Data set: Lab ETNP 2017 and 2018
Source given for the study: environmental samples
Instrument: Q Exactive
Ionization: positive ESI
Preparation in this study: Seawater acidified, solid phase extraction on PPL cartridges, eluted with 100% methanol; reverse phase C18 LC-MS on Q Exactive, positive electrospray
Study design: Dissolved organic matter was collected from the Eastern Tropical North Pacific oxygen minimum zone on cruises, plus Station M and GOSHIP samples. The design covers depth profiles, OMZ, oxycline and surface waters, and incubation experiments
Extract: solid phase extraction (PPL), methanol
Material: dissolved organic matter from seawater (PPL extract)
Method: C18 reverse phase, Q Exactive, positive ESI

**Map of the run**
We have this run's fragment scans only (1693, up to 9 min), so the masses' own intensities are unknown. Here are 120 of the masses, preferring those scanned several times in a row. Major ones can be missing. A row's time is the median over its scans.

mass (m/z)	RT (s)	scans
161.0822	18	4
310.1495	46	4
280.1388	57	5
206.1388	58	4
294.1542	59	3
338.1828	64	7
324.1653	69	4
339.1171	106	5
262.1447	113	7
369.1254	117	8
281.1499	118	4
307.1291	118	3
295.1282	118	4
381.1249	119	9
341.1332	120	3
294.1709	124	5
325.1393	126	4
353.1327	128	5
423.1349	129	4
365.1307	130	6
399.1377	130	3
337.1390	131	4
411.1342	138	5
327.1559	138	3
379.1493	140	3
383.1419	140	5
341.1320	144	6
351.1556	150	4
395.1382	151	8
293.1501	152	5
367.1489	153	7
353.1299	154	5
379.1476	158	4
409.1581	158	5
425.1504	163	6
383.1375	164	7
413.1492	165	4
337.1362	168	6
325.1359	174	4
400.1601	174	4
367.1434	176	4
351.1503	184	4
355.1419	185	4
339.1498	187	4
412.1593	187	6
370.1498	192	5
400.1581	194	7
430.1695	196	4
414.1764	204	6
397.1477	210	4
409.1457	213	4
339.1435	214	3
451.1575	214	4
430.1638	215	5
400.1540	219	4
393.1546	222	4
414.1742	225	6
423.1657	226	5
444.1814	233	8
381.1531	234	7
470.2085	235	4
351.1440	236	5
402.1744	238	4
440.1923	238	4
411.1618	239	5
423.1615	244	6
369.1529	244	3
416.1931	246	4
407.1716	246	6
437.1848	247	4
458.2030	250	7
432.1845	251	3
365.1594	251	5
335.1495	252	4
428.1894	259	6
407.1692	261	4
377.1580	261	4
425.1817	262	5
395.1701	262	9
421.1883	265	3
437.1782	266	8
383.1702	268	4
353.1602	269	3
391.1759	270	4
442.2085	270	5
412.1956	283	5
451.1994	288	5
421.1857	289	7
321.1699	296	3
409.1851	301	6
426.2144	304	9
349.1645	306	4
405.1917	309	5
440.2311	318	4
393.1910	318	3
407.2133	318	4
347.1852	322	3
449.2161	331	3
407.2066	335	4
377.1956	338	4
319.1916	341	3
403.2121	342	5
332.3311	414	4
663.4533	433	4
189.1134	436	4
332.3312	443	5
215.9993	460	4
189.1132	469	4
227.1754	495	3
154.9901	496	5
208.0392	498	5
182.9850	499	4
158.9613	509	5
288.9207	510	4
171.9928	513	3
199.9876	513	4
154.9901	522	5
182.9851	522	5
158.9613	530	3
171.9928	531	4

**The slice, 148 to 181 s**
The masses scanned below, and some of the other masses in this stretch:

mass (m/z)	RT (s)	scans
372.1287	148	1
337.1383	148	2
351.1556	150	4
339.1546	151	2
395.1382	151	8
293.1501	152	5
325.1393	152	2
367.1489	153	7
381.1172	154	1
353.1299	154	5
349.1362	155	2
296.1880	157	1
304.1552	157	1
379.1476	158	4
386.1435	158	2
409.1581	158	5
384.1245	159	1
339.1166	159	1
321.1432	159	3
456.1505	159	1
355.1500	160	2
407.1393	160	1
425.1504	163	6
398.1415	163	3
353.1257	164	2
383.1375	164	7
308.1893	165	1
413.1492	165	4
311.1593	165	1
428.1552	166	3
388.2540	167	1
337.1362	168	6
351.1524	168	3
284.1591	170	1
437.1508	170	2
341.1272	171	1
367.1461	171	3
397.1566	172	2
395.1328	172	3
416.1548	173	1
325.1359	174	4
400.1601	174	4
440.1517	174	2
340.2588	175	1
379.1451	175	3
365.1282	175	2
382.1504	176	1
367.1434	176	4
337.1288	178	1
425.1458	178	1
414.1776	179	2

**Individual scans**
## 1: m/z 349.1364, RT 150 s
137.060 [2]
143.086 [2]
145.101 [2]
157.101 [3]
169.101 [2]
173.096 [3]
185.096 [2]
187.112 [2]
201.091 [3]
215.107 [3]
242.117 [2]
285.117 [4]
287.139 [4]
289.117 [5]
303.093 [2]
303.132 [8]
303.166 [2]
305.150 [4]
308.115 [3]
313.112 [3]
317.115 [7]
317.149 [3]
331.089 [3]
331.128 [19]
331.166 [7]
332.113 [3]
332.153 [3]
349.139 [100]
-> Best ion formula, uncertain: C15H22N2NaO6+. (p = 0.54).
Peak formulas, by exact mass:
- 349.139 = C15H22N2NaO6+ (precursor)
- 331.128 = C15H20N2NaO5+
- 303.132 = C14H20N2NaO4+
- 215.107 = C14H15O2+
- 201.091 = C13H13O2+
- 187.112 = C13H15O+
- 185.096 = C13H13O+
- 173.096 = C12H13O+
- 169.101 = C13H13+
- 157.101 = C12H13+
- 145.101 = C11H13+
- 143.086 = C11H11+
- 137.060 = C8H9O2+

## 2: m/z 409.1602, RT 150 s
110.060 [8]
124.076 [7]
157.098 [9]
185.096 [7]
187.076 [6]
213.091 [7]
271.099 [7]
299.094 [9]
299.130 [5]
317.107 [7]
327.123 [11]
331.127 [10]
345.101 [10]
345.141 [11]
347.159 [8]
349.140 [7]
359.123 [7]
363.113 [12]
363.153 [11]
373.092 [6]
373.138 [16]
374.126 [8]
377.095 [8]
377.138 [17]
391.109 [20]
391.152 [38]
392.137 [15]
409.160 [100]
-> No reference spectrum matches. No formula scored well. Precursor loses C2H4O2 to 349.140. Fragments with one fitting formula: 124.076 C7H10NO+, 110.060 C6H8NO+.

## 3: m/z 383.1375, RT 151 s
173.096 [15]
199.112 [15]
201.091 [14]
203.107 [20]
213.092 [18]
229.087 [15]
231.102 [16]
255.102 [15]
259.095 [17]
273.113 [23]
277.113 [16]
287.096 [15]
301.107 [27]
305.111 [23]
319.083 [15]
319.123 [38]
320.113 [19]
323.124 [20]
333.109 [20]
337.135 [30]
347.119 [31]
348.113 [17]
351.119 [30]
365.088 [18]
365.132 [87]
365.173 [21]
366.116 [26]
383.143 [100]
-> Reads as calcium adduct ion (CaC12H29N3O6S+). (p = 0.73)

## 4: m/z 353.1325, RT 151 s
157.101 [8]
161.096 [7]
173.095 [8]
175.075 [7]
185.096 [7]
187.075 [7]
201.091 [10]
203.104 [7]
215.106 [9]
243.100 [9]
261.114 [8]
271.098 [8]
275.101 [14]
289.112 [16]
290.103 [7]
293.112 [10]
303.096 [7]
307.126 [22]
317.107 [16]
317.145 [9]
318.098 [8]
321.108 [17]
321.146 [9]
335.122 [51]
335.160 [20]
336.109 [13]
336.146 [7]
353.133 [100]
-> Reads as metal adduct ion. (p = 0.63)

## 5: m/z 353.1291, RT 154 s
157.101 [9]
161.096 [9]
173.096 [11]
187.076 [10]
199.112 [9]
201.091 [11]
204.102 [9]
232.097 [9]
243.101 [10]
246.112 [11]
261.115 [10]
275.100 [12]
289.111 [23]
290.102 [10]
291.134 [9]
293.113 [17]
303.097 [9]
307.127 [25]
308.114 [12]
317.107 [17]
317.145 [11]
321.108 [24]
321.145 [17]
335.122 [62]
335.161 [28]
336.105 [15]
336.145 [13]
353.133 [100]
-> Reads as calcium adduct ion (CaC17H24NO3Na+). (p = 0.60)

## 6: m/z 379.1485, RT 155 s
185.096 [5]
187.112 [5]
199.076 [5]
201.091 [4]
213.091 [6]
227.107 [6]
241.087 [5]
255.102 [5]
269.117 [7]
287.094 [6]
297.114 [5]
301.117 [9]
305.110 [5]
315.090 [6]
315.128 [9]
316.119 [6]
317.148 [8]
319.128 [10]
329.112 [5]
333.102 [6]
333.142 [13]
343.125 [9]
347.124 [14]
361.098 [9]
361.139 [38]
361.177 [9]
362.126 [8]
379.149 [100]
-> Best ion formula, uncertain: C18H23N2O7+. This scan alone may not settle the call. (p = 0.76).
Peak formulas, by exact mass:
- 379.149 = C18H23N2O7+ (precursor)
- 362.126 = C18H20NO7+
- 361.139 = C18H21N2O6+
- 347.124 = C17H19N2O6+
- 329.112 = C17H17N2O5+
- 319.128 = C16H19N2O5+
- 317.148 = C17H21N2O4+
- 316.119 = C17H18NO5+
- 301.117 = C16H17N2O4+
- 269.117 = C17H17O3+
- 255.102 = C16H15O3+
- 241.087 = C15H13O3+
- 227.107 = C15H15O2+
- 213.091 = C14H13O2+
- 201.091 = C13H13O2+
- 199.076 = C13H11O2+
- 187.112 = C13H15O+
- 185.096 = C13H13O+

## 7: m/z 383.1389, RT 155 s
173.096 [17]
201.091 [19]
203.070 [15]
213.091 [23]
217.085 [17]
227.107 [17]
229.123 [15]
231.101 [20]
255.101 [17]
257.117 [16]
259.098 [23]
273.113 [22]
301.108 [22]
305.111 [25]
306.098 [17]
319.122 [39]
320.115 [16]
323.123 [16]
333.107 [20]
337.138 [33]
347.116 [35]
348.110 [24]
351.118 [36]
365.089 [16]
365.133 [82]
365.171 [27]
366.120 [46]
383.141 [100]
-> Reads as calcium adduct ion (CaC12H29N3O6S+). (p = 0.73)

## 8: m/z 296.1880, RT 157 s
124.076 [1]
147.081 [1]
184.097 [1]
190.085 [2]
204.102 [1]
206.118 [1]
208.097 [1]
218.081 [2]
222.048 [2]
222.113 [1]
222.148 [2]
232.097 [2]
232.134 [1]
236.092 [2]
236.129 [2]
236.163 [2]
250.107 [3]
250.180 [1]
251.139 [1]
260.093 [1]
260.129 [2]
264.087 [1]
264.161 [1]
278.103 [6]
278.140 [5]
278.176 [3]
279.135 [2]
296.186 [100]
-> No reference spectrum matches. No formula scored well. Precursor loses CH4O to 264.161.

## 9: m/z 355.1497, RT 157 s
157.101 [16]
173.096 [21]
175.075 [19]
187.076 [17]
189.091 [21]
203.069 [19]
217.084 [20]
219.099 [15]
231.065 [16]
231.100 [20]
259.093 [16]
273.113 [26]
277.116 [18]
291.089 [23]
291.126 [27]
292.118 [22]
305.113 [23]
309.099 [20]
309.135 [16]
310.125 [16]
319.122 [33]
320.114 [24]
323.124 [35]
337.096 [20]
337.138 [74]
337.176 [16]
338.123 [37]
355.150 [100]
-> Best ion formula, uncertain: C16H23N2O7+. Another ion of the same compound would help confirm this. (p = 0.83).
Peak formulas, by exact mass:
- 355.150 = C16H23N2O7+ (precursor)
- 338.123 = C16H20NO7+
- 323.124 = C15H19N2O6+
- 320.114 = C16H18NO6+
- 305.113 = C15H17N2O5+
- 292.118 = C15H18NO5+
- 259.093 = C10H15N2O6+
- 231.065 = C13H11O4+
- 203.069 = C12H11O3+
- 189.091 = C12H13O2+
- 187.076 = C12H11O2+
- 175.075 = C11H11O2+
- 173.096 = C12H13O+
- 157.101 = C12H13+

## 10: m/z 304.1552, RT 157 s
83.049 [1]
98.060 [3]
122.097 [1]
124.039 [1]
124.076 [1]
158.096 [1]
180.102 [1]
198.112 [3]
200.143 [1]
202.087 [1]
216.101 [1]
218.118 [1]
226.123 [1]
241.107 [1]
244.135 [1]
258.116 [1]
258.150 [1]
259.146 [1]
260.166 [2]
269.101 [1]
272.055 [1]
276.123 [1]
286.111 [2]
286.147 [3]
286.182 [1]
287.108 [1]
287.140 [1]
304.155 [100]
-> Best ion formula, uncertain: C17H22NO4+. (p = 0.67).
Peak formulas, by exact mass:
- 304.155 = C17H22NO4+ (precursor)
- 276.123 = C15H18NO4+
- 258.150 = C16H20NO2+
- 226.123 = C15H16NO+
- 218.118 = C13H16NO2+
- 216.101 = C13H14NO2+
- 202.087 = C12H12NO2+
- 200.143 = C14H18N+
- 198.112 = C10H16NO3+
- 180.102 = C10H14NO2+
- 158.096 = C11H12N+
- 124.076 = C7H10NO+
- 124.039 = C6H6NO2+
- 122.097 = C8H12N+
- 98.060 = C5H8NO+
- 83.049 = C5H7O+

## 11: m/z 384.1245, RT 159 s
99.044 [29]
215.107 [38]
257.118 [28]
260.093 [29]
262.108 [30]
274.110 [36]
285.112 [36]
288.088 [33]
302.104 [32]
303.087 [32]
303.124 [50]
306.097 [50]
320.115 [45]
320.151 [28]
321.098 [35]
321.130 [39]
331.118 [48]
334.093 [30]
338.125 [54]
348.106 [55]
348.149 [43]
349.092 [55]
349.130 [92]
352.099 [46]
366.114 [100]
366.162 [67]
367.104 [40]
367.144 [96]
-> Best ion formula, uncertain: C21H19FNO5+.

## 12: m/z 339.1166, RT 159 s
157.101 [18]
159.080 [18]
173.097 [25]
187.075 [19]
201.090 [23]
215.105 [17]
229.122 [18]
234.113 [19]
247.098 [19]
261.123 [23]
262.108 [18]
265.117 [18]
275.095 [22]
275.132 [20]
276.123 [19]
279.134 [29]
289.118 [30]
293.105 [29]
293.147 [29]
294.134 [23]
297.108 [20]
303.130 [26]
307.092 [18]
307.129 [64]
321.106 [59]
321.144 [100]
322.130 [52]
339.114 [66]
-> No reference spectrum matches. No formula scored well. Precursor loses H2O to 321.106, C2H2O3 to 265.117. Fragments with one fitting formula: 157.101 C12H13+.

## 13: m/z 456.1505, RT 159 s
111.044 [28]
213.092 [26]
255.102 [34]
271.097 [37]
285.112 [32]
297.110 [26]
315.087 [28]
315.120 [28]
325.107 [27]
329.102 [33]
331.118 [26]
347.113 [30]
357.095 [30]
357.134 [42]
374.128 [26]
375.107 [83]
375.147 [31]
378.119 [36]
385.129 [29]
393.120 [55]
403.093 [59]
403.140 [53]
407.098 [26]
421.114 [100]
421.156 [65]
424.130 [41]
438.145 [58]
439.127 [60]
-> Best ion formula, uncertain: C20H26NO11+. (p = 0.57).
Peak formulas, by exact mass:
- 421.114 = C20H21O10+
- 407.098 = C19H19O10+
- 393.120 = C19H21O9+
- 378.119 = C18H20NO8+
- 375.107 = C19H19O8+
- 357.095 = C19H17O7+
- 347.113 = C18H19O7+
- 331.118 = C18H19O6+
- 329.102 = C18H17O6+
- 325.107 = C19H17O5+
- 315.087 = C17H15O6+
- 285.112 = C17H17O4+
- 271.097 = C16H15O4+
- 255.102 = C16H15O3+
- 213.092 = C14H13O2+
- 111.044 = C6H7O2+

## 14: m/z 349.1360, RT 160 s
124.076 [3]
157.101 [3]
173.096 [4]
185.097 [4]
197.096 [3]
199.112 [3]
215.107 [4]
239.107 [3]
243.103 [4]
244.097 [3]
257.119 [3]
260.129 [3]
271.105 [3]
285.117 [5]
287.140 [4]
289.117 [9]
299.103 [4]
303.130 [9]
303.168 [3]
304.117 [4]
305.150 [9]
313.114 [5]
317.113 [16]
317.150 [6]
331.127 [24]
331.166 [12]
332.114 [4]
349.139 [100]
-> Best ion formula, uncertain: C15H22N2NaO6+. Another ion of the same compound would help confirm this. (p = 0.60).
Peak formulas, by exact mass:
- 349.139 = C15H22N2NaO6+ (precursor)
- 331.127 = C15H20N2NaO5+
- 304.117 = C14H19NNaO5+
- 303.130 = C14H20N2NaO4+
- 271.105 = C13H16N2NaO3+
- 260.129 = C15H18NO3+
- 244.097 = C14H14NO3+
- 215.107 = C14H15O2+
- 199.112 = C14H15O+
- 197.096 = C14H13O+
- 185.097 = C13H13O+
- 173.096 = C12H13O+
- 157.101 = C12H13+
- 124.076 = C7H10NO+

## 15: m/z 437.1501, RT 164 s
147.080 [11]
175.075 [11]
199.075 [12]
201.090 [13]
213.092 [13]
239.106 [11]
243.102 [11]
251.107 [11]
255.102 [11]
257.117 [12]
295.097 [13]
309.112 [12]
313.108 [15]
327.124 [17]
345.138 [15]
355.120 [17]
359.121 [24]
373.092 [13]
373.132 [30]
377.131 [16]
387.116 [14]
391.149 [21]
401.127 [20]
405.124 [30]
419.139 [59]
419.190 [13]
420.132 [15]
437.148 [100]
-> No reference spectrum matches. Ranked ion formulas (unconfirmed): C22H24F3N2O2S+, score 0.09. Precursor loses H2O to 419.139, CH4O to 405.124.

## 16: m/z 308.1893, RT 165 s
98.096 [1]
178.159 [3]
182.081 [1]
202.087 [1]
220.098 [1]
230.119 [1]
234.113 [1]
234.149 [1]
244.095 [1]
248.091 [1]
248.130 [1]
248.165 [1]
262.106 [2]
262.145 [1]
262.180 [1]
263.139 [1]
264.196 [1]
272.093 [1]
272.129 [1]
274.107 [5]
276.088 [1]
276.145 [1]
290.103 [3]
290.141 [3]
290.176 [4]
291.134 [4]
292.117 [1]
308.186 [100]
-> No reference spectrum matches. No formula scored well. Fragments with one fitting formula: 98.096 C6H12N+.

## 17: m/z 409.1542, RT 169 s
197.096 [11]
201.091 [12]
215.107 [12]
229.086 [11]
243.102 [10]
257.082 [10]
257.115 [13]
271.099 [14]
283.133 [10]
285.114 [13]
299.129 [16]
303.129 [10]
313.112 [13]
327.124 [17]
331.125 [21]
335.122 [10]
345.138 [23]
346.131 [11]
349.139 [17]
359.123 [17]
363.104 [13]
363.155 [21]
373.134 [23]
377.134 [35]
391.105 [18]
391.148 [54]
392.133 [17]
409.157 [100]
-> Reads as calcium adduct ion (CaC14H31N3O6S+). (p = 0.69)

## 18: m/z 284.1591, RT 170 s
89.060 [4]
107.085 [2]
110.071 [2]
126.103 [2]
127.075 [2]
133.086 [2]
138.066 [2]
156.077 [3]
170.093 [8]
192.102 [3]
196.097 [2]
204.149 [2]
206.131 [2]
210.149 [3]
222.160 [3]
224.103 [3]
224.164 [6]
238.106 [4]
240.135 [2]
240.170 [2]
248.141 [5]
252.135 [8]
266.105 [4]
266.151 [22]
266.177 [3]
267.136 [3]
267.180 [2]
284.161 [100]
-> Best ion formula, uncertain: C13H22N3O4+. (p = 0.85).
Peak formulas, by exact mass:
- 284.161 = C13H22N3O4+ (precursor)
- 266.151 = C13H20N3O3+
- 252.135 = C12H18N3O3+
- 240.170 = C12H22N3O2+
- 240.135 = C11H18N3O3+
- 238.106 = C12H16NO4+
- 224.103 = C10H14N3O3+
- 222.160 = C12H20N3O+
- 210.149 = C12H20NO2+
- 204.149 = C12H18N3+
- 196.097 = C10H14NO3+
- 192.102 = C11H14NO2+
- 170.093 = C7H12N3O2+
- 156.077 = C6H10N3O2+
- 138.066 = C6H8N3O+
- 133.086 = C6H13O3+
- 127.075 = C7H11O2+
- 126.103 = C6H12N3+
- 110.071 = C5H8N3+
- 107.085 = C8H11+
- 89.060 = C4H9O2+

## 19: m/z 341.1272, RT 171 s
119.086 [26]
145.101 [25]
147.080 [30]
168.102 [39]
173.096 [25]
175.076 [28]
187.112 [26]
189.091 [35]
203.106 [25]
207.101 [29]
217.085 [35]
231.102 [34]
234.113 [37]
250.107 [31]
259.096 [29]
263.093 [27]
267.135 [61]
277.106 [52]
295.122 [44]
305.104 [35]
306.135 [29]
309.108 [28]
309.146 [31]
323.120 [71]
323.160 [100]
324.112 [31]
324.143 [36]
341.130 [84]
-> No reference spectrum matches. No formula scored well. Precursor loses CH2O2 to 295.122. Fragments with one fitting formula: 145.101 C11H13+, 119.086 C9H11+.

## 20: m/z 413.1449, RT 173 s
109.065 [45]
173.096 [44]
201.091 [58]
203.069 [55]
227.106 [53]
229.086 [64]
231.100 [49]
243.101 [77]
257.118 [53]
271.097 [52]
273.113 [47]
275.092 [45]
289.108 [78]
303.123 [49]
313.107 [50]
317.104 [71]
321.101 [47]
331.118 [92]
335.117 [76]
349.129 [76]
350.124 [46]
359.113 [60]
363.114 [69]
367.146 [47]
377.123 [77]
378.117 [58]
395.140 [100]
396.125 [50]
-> C19H25O10+; most likely C19H24O10 as [M+H]+. No structure assigned. (p = 0.94).
Peak formulas, by exact mass:
- 377.123 = C19H21O8+
- 359.113 = C19H19O7+
- 349.129 = C18H21O7+
- 331.118 = C18H19O6+
- 317.104 = C17H17O6+
- 313.107 = C18H17O5+
- 303.123 = C17H19O5+
- 289.108 = C16H17O5+
- 275.092 = C15H15O5+
- 273.113 = C16H17O4+
- 271.097 = C16H15O4+
- 257.118 = C16H17O3+
- 243.101 = C15H15O3+
- 229.086 = C14H13O3+
- 227.106 = C15H15O2+
- 203.069 = C12H11O3+
- 201.091 = C13H13O2+
- 173.096 = C12H13O+
- 109.065 = C7H9O+

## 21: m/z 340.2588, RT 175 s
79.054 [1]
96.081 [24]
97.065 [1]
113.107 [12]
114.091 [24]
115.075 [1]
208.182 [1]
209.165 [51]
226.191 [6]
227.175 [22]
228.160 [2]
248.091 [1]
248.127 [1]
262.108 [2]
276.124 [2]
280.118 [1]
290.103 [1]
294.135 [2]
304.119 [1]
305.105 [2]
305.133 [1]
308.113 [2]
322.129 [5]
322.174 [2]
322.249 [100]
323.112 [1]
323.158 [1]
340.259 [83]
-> [M+H]+ of C18H33N3O3; best candidate, uncertain: O=C1CCCCCNC(=O)CCCCCNC(=O)CCCCCN1. (p = 0.54).
Chance of each structure for C18H33N3O3 [M+H]+:
- O=C1CCCCCNC(=O)CCCCCNC(=O)CCCCCN1 (54%)
- not listed (46%)
Peak formulas, by exact mass:
- 340.259 = C18H34N3O3+ (precursor)
- 322.249 = C18H32N3O2+
- 227.175 = C12H23N2O2+
- 226.191 = C12H24N3O+
- 209.165 = C12H21N2O+
- 114.091 = C6H12NO+
- 113.107 = C6H13N2+
- 96.081 = C6H10N+

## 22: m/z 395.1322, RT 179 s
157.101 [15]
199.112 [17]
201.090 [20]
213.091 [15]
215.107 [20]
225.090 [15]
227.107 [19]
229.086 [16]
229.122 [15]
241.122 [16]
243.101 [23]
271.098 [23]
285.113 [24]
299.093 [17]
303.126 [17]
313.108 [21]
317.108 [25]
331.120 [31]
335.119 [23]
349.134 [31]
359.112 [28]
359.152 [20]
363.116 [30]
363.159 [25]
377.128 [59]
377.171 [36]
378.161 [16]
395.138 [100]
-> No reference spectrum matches. No formula scored well. Precursor loses 2 H2O to 359.112. Fragments with one fitting formula: 157.101 C12H13+.

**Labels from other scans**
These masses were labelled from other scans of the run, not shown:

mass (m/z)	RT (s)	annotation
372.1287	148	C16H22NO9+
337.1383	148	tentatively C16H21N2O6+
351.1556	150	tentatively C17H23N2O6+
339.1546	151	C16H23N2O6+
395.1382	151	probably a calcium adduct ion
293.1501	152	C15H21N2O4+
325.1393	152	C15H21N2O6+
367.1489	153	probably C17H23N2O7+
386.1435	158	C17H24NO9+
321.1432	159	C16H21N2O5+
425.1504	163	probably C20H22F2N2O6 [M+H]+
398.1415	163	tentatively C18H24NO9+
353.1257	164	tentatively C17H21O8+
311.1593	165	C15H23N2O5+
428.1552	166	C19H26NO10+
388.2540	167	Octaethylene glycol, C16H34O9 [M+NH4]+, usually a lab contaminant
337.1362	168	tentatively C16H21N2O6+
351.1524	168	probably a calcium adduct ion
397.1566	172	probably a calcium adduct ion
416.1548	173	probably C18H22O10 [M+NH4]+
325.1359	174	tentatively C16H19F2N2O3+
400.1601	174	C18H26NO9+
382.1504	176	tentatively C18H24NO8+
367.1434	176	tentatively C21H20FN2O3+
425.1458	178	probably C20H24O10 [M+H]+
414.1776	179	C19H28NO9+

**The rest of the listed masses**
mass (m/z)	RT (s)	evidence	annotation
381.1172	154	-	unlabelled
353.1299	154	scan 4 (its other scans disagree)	probably a metal adduct ion
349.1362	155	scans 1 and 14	tentatively C15H22N2NaO6+
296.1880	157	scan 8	unlabelled
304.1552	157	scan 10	tentatively C17H22NO4+
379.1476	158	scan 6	tentatively C18H23N2O7+
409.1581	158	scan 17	probably a calcium adduct ion
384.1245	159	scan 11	tentatively C21H19FNO5+
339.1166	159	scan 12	unlabelled
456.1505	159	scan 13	tentatively C20H26NO11+
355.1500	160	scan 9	tentatively C16H23N2O7+
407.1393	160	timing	probably [M+H-H2O]+ of the molecule that gives 425.1504 (C20H22F2N2O6)
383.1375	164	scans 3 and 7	probably a calcium adduct ion
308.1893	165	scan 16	unlabelled
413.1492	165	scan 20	probably C19H24O10 [M+H]+
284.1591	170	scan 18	tentatively C13H22N3O4+
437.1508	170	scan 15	unlabelled
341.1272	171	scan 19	unlabelled
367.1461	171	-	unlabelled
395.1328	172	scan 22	unlabelled
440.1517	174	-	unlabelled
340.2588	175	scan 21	tentatively O=C1CCCCCNC(=O)CCCCCNC(=O)CCCCCN1, C18H33N3O3 [M+H]+, usually a lab contaminant
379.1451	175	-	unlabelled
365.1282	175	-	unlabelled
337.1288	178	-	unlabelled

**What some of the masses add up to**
- At 163 s, 2 masses probably come from one molecule, C20H22F2N2O6: 425.1504 [M+H]+ and 407.1393 [M+H-H2O]+.